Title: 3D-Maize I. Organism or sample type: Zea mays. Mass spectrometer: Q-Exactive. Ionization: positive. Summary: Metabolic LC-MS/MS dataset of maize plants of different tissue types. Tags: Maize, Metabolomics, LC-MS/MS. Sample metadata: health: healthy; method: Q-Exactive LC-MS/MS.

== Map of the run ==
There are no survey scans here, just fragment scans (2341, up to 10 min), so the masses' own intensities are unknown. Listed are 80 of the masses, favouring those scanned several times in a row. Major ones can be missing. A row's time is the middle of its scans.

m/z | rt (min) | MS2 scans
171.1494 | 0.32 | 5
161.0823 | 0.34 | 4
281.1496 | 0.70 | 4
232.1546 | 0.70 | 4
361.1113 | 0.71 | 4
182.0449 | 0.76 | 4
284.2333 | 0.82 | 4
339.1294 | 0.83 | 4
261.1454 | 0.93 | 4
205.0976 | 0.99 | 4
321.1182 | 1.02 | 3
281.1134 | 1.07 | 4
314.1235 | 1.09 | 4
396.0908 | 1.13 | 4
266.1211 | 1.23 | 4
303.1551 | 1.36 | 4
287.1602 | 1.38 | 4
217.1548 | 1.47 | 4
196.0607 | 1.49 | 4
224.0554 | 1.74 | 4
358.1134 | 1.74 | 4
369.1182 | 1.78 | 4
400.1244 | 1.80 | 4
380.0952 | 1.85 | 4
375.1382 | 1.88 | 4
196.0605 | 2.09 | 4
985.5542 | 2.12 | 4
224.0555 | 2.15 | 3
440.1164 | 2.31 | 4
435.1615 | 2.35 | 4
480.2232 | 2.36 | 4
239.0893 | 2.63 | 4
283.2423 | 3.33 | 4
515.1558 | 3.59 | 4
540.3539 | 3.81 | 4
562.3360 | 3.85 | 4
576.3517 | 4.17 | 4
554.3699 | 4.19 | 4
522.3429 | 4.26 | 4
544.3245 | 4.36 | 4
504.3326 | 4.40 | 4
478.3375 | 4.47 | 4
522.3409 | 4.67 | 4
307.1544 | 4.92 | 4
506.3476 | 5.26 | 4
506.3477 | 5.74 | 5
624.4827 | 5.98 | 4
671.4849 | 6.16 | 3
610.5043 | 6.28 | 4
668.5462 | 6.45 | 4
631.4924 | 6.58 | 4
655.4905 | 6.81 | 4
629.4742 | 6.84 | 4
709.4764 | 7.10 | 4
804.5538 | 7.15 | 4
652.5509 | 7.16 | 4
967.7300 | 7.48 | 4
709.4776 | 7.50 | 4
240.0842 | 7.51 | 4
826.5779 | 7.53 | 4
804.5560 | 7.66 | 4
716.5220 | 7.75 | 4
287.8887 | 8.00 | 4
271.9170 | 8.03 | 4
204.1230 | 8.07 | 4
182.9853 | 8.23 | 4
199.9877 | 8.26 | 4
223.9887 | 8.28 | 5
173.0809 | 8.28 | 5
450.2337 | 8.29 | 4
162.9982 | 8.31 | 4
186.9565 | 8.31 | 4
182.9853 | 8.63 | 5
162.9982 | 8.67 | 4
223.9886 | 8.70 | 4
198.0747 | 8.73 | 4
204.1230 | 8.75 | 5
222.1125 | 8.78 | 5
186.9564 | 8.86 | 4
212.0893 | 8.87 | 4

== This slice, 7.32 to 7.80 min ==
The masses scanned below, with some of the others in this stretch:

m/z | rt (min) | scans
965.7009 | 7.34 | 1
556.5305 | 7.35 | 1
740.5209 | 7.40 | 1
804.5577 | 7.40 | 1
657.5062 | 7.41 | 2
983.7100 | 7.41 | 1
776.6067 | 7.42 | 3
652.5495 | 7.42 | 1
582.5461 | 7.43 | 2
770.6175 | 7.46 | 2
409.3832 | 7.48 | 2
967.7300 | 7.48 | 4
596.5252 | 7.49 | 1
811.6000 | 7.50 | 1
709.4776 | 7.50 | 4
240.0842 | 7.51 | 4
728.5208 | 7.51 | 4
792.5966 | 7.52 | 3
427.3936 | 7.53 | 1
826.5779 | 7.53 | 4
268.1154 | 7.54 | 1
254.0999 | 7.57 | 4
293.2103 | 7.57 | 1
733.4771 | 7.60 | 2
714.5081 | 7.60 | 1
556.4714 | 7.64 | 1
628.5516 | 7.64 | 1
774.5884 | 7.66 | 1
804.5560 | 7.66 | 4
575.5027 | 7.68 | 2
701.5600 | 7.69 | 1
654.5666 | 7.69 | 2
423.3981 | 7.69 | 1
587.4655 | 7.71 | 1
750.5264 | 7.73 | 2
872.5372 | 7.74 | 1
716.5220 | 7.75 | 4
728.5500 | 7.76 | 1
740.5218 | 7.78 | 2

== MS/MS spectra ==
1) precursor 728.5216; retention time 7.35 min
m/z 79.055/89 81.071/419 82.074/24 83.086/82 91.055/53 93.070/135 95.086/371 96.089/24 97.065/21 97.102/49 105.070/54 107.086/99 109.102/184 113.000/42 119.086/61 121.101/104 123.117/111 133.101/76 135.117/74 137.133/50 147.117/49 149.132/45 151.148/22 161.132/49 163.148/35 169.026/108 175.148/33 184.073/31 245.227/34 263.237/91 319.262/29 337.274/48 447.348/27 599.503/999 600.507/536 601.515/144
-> [M+NH4]+ of C40H71O8P; probably CCCCCC=CCC=CCCCCCCCC(=O)OCC(COP(=O)(O)OC)OC(=O)CCCCCCCC=CCC=CCCCCC or a near isomer. Estimated probability 0.72.
Assigned peaks: 599.503 C39H67O4+; 337.274 C21H37O3+; 263.237 C18H31O+; 169.026 C4H10O5P+; 161.132 C12H17+; 149.132 C11H17+; 147.117 C11H15+; 137.133 C10H17+; 135.117 C10H15+; 133.101 C10H13+; 119.086 C9H11+; 113.000 CH6O4P+; 109.102 C8H13+; 107.086 C8H11+; 105.070 C8H9+; 97.102 C7H13+; 95.086 C7H11+; 93.070 C7H9+; 91.055 C7H7+; 83.086 C6H11+; 81.071 C6H9+; 79.055 C6H7+

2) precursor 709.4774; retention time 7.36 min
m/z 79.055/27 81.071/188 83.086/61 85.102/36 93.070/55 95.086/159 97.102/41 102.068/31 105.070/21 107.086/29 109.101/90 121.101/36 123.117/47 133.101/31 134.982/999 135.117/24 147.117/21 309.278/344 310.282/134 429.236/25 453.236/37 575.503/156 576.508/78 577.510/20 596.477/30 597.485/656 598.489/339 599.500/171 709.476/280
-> C38H71NaO8P+; most likely C38H71O8P as [M+Na]+. No structure assigned. Estimated probability 0.97. Class: Glycerophospholipids.
Structure candidates for C38H71O8P [M+Na]+, most likely first: 21% CCCCCC=CCC=CCCCCCCCC(=O)OC(COC(=O)CCCCCCCCCCCCCCC)COP(=O)(O)OC; 4% CCCC=CCC=CCCCCCCCC(=O)OC(COC(=O)CCCCCCCCCCCCCCCCC)COP(=O)(O)OC; 3% CCCCCC=CCC=CCCCCCCCCCC(=O)OC(COC(=O)CCCCCCCCCCCCC)COP(=O)(O)OC; 3% CCCCCCC=CCC=CCCCCCCCC(=O)OC(COC(=O)CCCCCCCCCCCCCC)COP(=O)(O)OC; 69% other
Assigned peaks: 709.476 C38H71NaO8P+ precursor; 134.982 CH5NaO4P+; 109.101 C8H13+; 97.102 C7H13+; 95.086 C7H11+; 93.070 C7H9+; 83.086 C6H11+; 81.071 C6H9+

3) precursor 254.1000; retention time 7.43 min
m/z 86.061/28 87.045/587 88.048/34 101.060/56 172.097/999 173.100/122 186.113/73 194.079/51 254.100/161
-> Tentatively 2-[acetyl(2-acetyloxyethyl)amino]ethyl acetate, CC(=O)OCCN(CCOC(C)=O)C(C)=O (C10H17NO5, [M+Na]+). Estimated probability 0.65.
Structure candidates for C10H17NO5 [M+Na]+, most likely first: 65% 2-[acetyl(2-acetyloxyethyl)amino]ethyl acetate, CC(=O)OCCN(CCOC(C)=O)C(C)=O; 35% other
Assigned peaks: 254.100 C10H17NNaO5+ precursor; 194.079 C8H13NNaO3+ loss of C2H4O2; 186.113 C9H16NO3+ loss of CHNaO2; 172.097 C8H14NO3+ loss of C2H3NaO2; 101.060 C5H9O2+; 87.045 C4H7O2+

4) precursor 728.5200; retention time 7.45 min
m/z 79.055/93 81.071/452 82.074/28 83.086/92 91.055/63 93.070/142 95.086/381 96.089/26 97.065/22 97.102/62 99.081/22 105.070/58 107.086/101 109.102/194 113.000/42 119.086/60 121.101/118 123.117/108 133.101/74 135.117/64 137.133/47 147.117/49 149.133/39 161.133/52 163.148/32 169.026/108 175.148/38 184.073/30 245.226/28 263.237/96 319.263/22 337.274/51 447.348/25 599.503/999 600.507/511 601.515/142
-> [M+NH4]+ of C40H71O8P; probably CCCCCC=CCC=CCCCCCCCC(=O)OCC(COP(=O)(O)OC)OC(=O)CCCCCCCC=CCC=CCCCCC or a near isomer. Estimated probability 0.72.
Assigned peaks: 599.503 C39H67O4+; 337.274 C21H37O3+; 263.237 C18H31O+; 169.026 C4H10O5P+; 161.133 C12H17+; 147.117 C11H15+; 137.133 C10H17+; 135.117 C10H15+; 133.101 C10H13+; 119.086 C9H11+; 113.000 CH6O4P+; 109.102 C8H13+; 107.086 C8H11+; 105.070 C8H9+; 97.102 C7H13+; 95.086 C7H11+; 93.070 C7H9+; 91.055 C7H7+; 83.086 C6H11+; 81.071 C6H9+; 79.055 C6H7+

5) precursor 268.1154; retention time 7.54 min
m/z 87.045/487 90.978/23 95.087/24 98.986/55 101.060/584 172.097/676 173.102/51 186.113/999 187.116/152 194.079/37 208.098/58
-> C11H19NNaO5+; most likely C11H19NO5 as [M+Na]+. No structure assigned. Estimated probability 0.84. Class: Carboxylic acids and derivatives. Another ion of the same compound would help confirm this.
Assigned peaks: 208.098 C11H14NO3+; 186.113 C9H16NO3+ loss of C2H3NaO2; 172.097 C8H14NO3+ loss of C3H5NaO2; 101.060 C5H9O2+; 87.045 C4H7O2+

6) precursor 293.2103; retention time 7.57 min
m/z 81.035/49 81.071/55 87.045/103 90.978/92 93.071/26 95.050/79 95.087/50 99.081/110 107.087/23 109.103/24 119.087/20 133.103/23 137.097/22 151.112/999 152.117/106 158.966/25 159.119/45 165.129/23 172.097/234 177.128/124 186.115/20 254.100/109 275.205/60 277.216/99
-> Ion formula probably C18H29O3+. Another ion of the same compound would help confirm this. Estimated probability 0.73.
Assigned peaks: 177.128 C12H17O+; 151.112 C10H15O+; 99.081 C6H11O+; 95.050 C6H7O+; 87.045 C4H7O2+

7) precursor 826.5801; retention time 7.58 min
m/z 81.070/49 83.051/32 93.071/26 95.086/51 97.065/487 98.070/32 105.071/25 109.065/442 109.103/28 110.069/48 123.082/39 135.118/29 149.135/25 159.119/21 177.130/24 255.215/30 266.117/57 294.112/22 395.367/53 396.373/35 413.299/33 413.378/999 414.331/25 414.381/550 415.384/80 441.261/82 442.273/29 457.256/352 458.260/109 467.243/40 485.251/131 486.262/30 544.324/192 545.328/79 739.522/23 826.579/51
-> Small ions: 109.065 C7H9O+, 97.065 C6H9O+, 95.086 C7H11+.

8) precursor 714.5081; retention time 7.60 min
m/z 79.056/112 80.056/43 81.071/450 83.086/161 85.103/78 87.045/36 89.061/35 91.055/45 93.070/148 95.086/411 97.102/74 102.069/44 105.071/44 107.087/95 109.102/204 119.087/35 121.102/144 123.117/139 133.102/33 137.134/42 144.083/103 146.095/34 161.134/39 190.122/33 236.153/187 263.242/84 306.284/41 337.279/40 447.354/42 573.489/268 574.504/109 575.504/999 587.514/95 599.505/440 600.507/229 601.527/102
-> Ion formula probably C39H73NO8P+. Estimated probability 0.83.
Assigned peaks: 575.504 C37H67O4+; 573.489 C37H65O4+; 137.134 C10H17+; 109.102 C8H13+; 105.071 C8H9+; 95.086 C7H11+; 93.070 C7H9+; 91.055 C7H7+; 83.086 C6H11+; 81.071 C6H9+

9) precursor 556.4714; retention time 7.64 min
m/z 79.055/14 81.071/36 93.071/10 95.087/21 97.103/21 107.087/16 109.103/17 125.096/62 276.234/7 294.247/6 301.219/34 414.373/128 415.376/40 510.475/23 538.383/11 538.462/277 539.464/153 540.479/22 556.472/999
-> The ion is C36H62NO3+. Estimated probability 0.97.
Assigned peaks: 556.472 C36H62NO3+ precursor; 538.462 C36H60NO2+ loss of H2O; 414.373 C28H48NO+; 125.096 C8H13O+; 107.087 C8H11+; 81.071 C6H9+

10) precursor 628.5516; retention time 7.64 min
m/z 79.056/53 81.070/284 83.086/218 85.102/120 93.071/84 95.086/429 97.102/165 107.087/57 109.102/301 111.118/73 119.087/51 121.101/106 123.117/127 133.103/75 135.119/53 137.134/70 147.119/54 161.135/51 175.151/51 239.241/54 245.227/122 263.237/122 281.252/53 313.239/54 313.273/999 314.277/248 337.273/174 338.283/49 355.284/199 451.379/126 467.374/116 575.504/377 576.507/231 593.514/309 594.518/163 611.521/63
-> C37H74NO6+; most likely C37H70O6 as [M+NH4]+. No structure assigned. Estimated probability 0.96.
Assigned peaks: 593.514 C37H69O5+ loss of H2O + NH3; 575.504 C37H67O4+ loss of 2 H2O + NH3; 355.284 C21H39O4+; 337.273 C21H37O3+; 313.273 C19H37O3+; 313.239 C18H33O4+; 263.237 C18H31O+; 245.227 C18H29+; 109.102 C8H13+; 97.102 C7H13+; 95.086 C7H11+; 85.102 C6H13+; 83.086 C6H11+; 81.070 C6H9+

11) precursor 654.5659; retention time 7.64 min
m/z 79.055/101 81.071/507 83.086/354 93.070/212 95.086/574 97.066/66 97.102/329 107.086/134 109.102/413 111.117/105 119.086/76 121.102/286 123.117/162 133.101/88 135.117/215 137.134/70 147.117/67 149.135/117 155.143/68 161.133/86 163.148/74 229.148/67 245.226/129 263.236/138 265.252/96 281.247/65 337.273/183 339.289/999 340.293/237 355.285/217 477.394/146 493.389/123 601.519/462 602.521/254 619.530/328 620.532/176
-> Ion formula probably C39H76NO6+.
Assigned peaks: 619.530 C39H71O5+ loss of H2O + NH3; 601.519 C39H69O4+ loss of 2 H2O + NH3; 355.285 C21H39O4+; 339.289 C21H39O3+; 337.273 C21H37O3+; 281.247 C18H33O2+; 265.252 C18H33O+; 245.226 C18H29+; 163.148 C12H19+; 161.133 C12H17+; 155.143 C10H19O+; 147.117 C11H15+; 135.117 C10H15+; 133.101 C10H13+; 119.086 C9H11+; 111.117 C8H15+; 109.102 C8H13+; 107.086 C8H11+; 97.102 C7H13+; 97.066 C6H9O+; 95.086 C7H11+; 93.070 C7H9+; 83.086 C6H11+; 81.071 C6H9+; 79.055 C6H7+

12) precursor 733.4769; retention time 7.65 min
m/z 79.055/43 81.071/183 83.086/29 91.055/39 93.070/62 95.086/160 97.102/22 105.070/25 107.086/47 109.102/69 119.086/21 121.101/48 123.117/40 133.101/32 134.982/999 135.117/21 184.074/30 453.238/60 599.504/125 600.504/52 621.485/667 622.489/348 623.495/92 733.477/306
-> Tentatively CCCCCC=CCC=CCCCCCCCC(=O)OCC(COP(=O)(O)OC)OC(=O)CCCCCCCC=CCC=CCCCCC or a related isomer (C40H71O8P, [M+Na]+). Estimated probability 0.61.
Assigned peaks: 733.477 C40H71NaO8P+ precursor; 453.238 C22H39NaO6P+; 134.982 CH5NaO4P+; 109.102 C8H13+; 107.086 C8H11+; 95.086 C7H11+; 93.070 C7H9+; 81.071 C6H9+; 79.055 C6H7+

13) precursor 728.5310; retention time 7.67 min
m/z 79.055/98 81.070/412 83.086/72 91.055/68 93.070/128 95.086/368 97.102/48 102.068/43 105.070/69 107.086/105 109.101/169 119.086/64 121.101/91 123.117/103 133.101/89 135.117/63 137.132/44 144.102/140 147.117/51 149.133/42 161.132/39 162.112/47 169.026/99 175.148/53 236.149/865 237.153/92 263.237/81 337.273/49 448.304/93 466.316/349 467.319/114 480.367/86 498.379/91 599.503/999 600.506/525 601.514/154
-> Small ions: 147.117 C11H15+, 135.117 C10H15+, 133.101 C10H13+, 119.086 C9H11+, 109.101 C8H13+, 107.086 C8H11+, 105.070 C8H9+, 95.086 C7H11+, 93.070 C7H9+, 91.055 C7H7+, 83.086 C6H11+, 81.070 C6H9+, 79.055 C6H7+.

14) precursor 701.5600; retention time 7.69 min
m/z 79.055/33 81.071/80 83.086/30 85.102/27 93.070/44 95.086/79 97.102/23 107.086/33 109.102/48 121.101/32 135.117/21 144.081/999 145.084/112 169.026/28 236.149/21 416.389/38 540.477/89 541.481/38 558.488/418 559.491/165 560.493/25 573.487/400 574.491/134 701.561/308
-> Formula candidates: C39H78N2O6P+ 0.39. Small ions: 144.081 C10H10N+, 95.086 C7H11+, 81.071 C6H9+.

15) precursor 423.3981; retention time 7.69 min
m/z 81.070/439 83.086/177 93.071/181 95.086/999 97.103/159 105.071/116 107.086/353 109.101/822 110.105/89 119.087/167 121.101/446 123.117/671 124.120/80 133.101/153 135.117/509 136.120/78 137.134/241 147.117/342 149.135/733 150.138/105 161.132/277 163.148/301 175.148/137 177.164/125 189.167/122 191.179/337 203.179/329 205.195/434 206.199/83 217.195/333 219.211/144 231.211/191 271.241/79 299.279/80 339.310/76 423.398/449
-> The ion is C31H51+. Estimated probability 0.92.
Assigned peaks: 423.398 C31H51+ precursor; 231.211 C17H27+; 219.211 C16H27+; 217.195 C16H25+; 205.195 C15H25+; 203.179 C15H23+; 191.179 C14H23+; 177.164 C13H21+; 175.148 C13H19+; 163.148 C12H19+; 161.132 C12H17+; 147.117 C11H15+; 135.117 C10H15+; 133.101 C10H13+; 109.101 C8H13+; 107.086 C8H11+; 95.086 C7H11+; 83.086 C6H11+; 81.070 C6H9+

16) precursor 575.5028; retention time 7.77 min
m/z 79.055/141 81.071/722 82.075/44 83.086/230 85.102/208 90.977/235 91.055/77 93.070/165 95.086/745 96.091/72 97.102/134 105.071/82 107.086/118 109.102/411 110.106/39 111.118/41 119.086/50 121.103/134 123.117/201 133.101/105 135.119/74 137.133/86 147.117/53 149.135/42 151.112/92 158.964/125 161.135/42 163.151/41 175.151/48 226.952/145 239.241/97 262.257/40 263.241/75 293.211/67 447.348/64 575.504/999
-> Elutes with scan 10, and together they fit one molecule, C37H70O6, as [M+NH4]+ there and [M+H-2H2O]+ here. Without that clue: Formula candidates: C37H67O4+ 0.72. The first would be C37H66O4 as [M+H]+. If C37H67O4+: assigned product ions: 447.348 C28H47O4+, 293.211 C18H29O3+, 151.112 C10H15O+, 147.117 C11H15+, 137.133 C10H17+, 133.101 C10H13+, 119.086 C9H11+, 109.102 C8H13+, 107.086 C8H11+, 97.102 C7H13+, 95.086 C7H11+, 93.070 C7H9+, 91.055 C7H7+, 85.102 C6H13+, 83.086 C6H11+, 81.071 C6H9+, 79.055 C6H7+.

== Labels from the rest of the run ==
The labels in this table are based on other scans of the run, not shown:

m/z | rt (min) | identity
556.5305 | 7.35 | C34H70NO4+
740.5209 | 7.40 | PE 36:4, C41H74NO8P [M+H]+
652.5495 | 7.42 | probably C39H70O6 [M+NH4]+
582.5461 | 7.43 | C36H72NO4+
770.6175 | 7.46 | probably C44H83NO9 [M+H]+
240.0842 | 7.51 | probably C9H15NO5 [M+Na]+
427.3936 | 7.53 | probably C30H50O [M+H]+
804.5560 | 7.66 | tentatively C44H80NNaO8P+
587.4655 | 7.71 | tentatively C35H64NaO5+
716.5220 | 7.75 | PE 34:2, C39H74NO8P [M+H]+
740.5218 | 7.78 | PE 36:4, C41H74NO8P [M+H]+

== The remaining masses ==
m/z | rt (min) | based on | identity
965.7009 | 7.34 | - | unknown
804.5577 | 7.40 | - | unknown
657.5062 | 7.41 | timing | probably [M+Na]+ of the molecule that gives 652.5495 (C39H70O6)
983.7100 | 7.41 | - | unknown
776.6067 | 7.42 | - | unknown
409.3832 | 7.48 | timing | probably [M+H-H2O]+ of the molecule that gives 427.3936 (C30H50O)
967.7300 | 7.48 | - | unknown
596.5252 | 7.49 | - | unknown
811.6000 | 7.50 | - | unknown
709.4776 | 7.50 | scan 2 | probably C38H71O8P [M+Na]+
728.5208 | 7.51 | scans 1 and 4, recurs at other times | likely CCCCCC=CCC=CCCCCCCCC(=O)OCC(COP(=O)(O)OC)OC(=O)CCCCCCCC=CCC=CCCCCC or an isomer, C40H71O8P [M+NH4]+ (perhaps background, or a peak's tail)
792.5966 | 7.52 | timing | probably [M+Na]+ of the molecule that gives 770.6175 (C44H83NO9)
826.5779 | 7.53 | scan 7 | unknown
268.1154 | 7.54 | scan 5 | probably C11H19NO5 [M+Na]+
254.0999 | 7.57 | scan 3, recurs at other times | tentatively 2-[acetyl(2-acetyloxyethyl)amino]ethyl acetate, C10H17NO5 [M+Na]+, usually a lab contaminant (perhaps background, or a peak's tail)
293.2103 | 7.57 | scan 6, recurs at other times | tentatively C18H29O3+ (perhaps background, or a peak's tail)
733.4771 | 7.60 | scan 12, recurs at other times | tentatively CCCCCC=CCC=CCCCCCCCC(=O)OCC(COP(=O)(O)OC)OC(=O)CCCCCCCC=CCC=CCCCCC or an isomer, C40H71O8P [M+Na]+ (perhaps background, or a peak's tail)
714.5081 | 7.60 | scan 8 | tentatively C39H73NO8P+
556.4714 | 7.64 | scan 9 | C36H62NO3+
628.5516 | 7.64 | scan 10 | probably C37H70O6 [M+NH4]+
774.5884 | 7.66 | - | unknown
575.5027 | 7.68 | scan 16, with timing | probably [M+H-2H2O]+ of the molecule that gives 628.5516 (C37H70O6)
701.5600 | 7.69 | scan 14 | unknown
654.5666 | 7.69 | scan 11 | tentatively C39H76NO6+
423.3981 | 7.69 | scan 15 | C31H51+
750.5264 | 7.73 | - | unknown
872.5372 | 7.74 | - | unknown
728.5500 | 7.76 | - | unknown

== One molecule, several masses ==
- At 7.42 min, 2 masses probably come from one molecule, C39H70O6: 652.5495 [M+NH4]+ and 657.5062 [M+Na]+.
- At 7.46 min, 2 masses probably come from one molecule, C44H83NO9: 770.6175 [M+H]+ and 792.5966 [M+Na]+.
- At 7.53 min, 2 masses probably come from one molecule, C30H50O: 427.3936 [M+H]+ and 409.3832 [M+H-H2O]+.
- At 7.64 min, 2 masses probably come from one molecule, C37H70O6: 628.5516 [M+NH4]+ and 575.5027 [M+H-2H2O]+.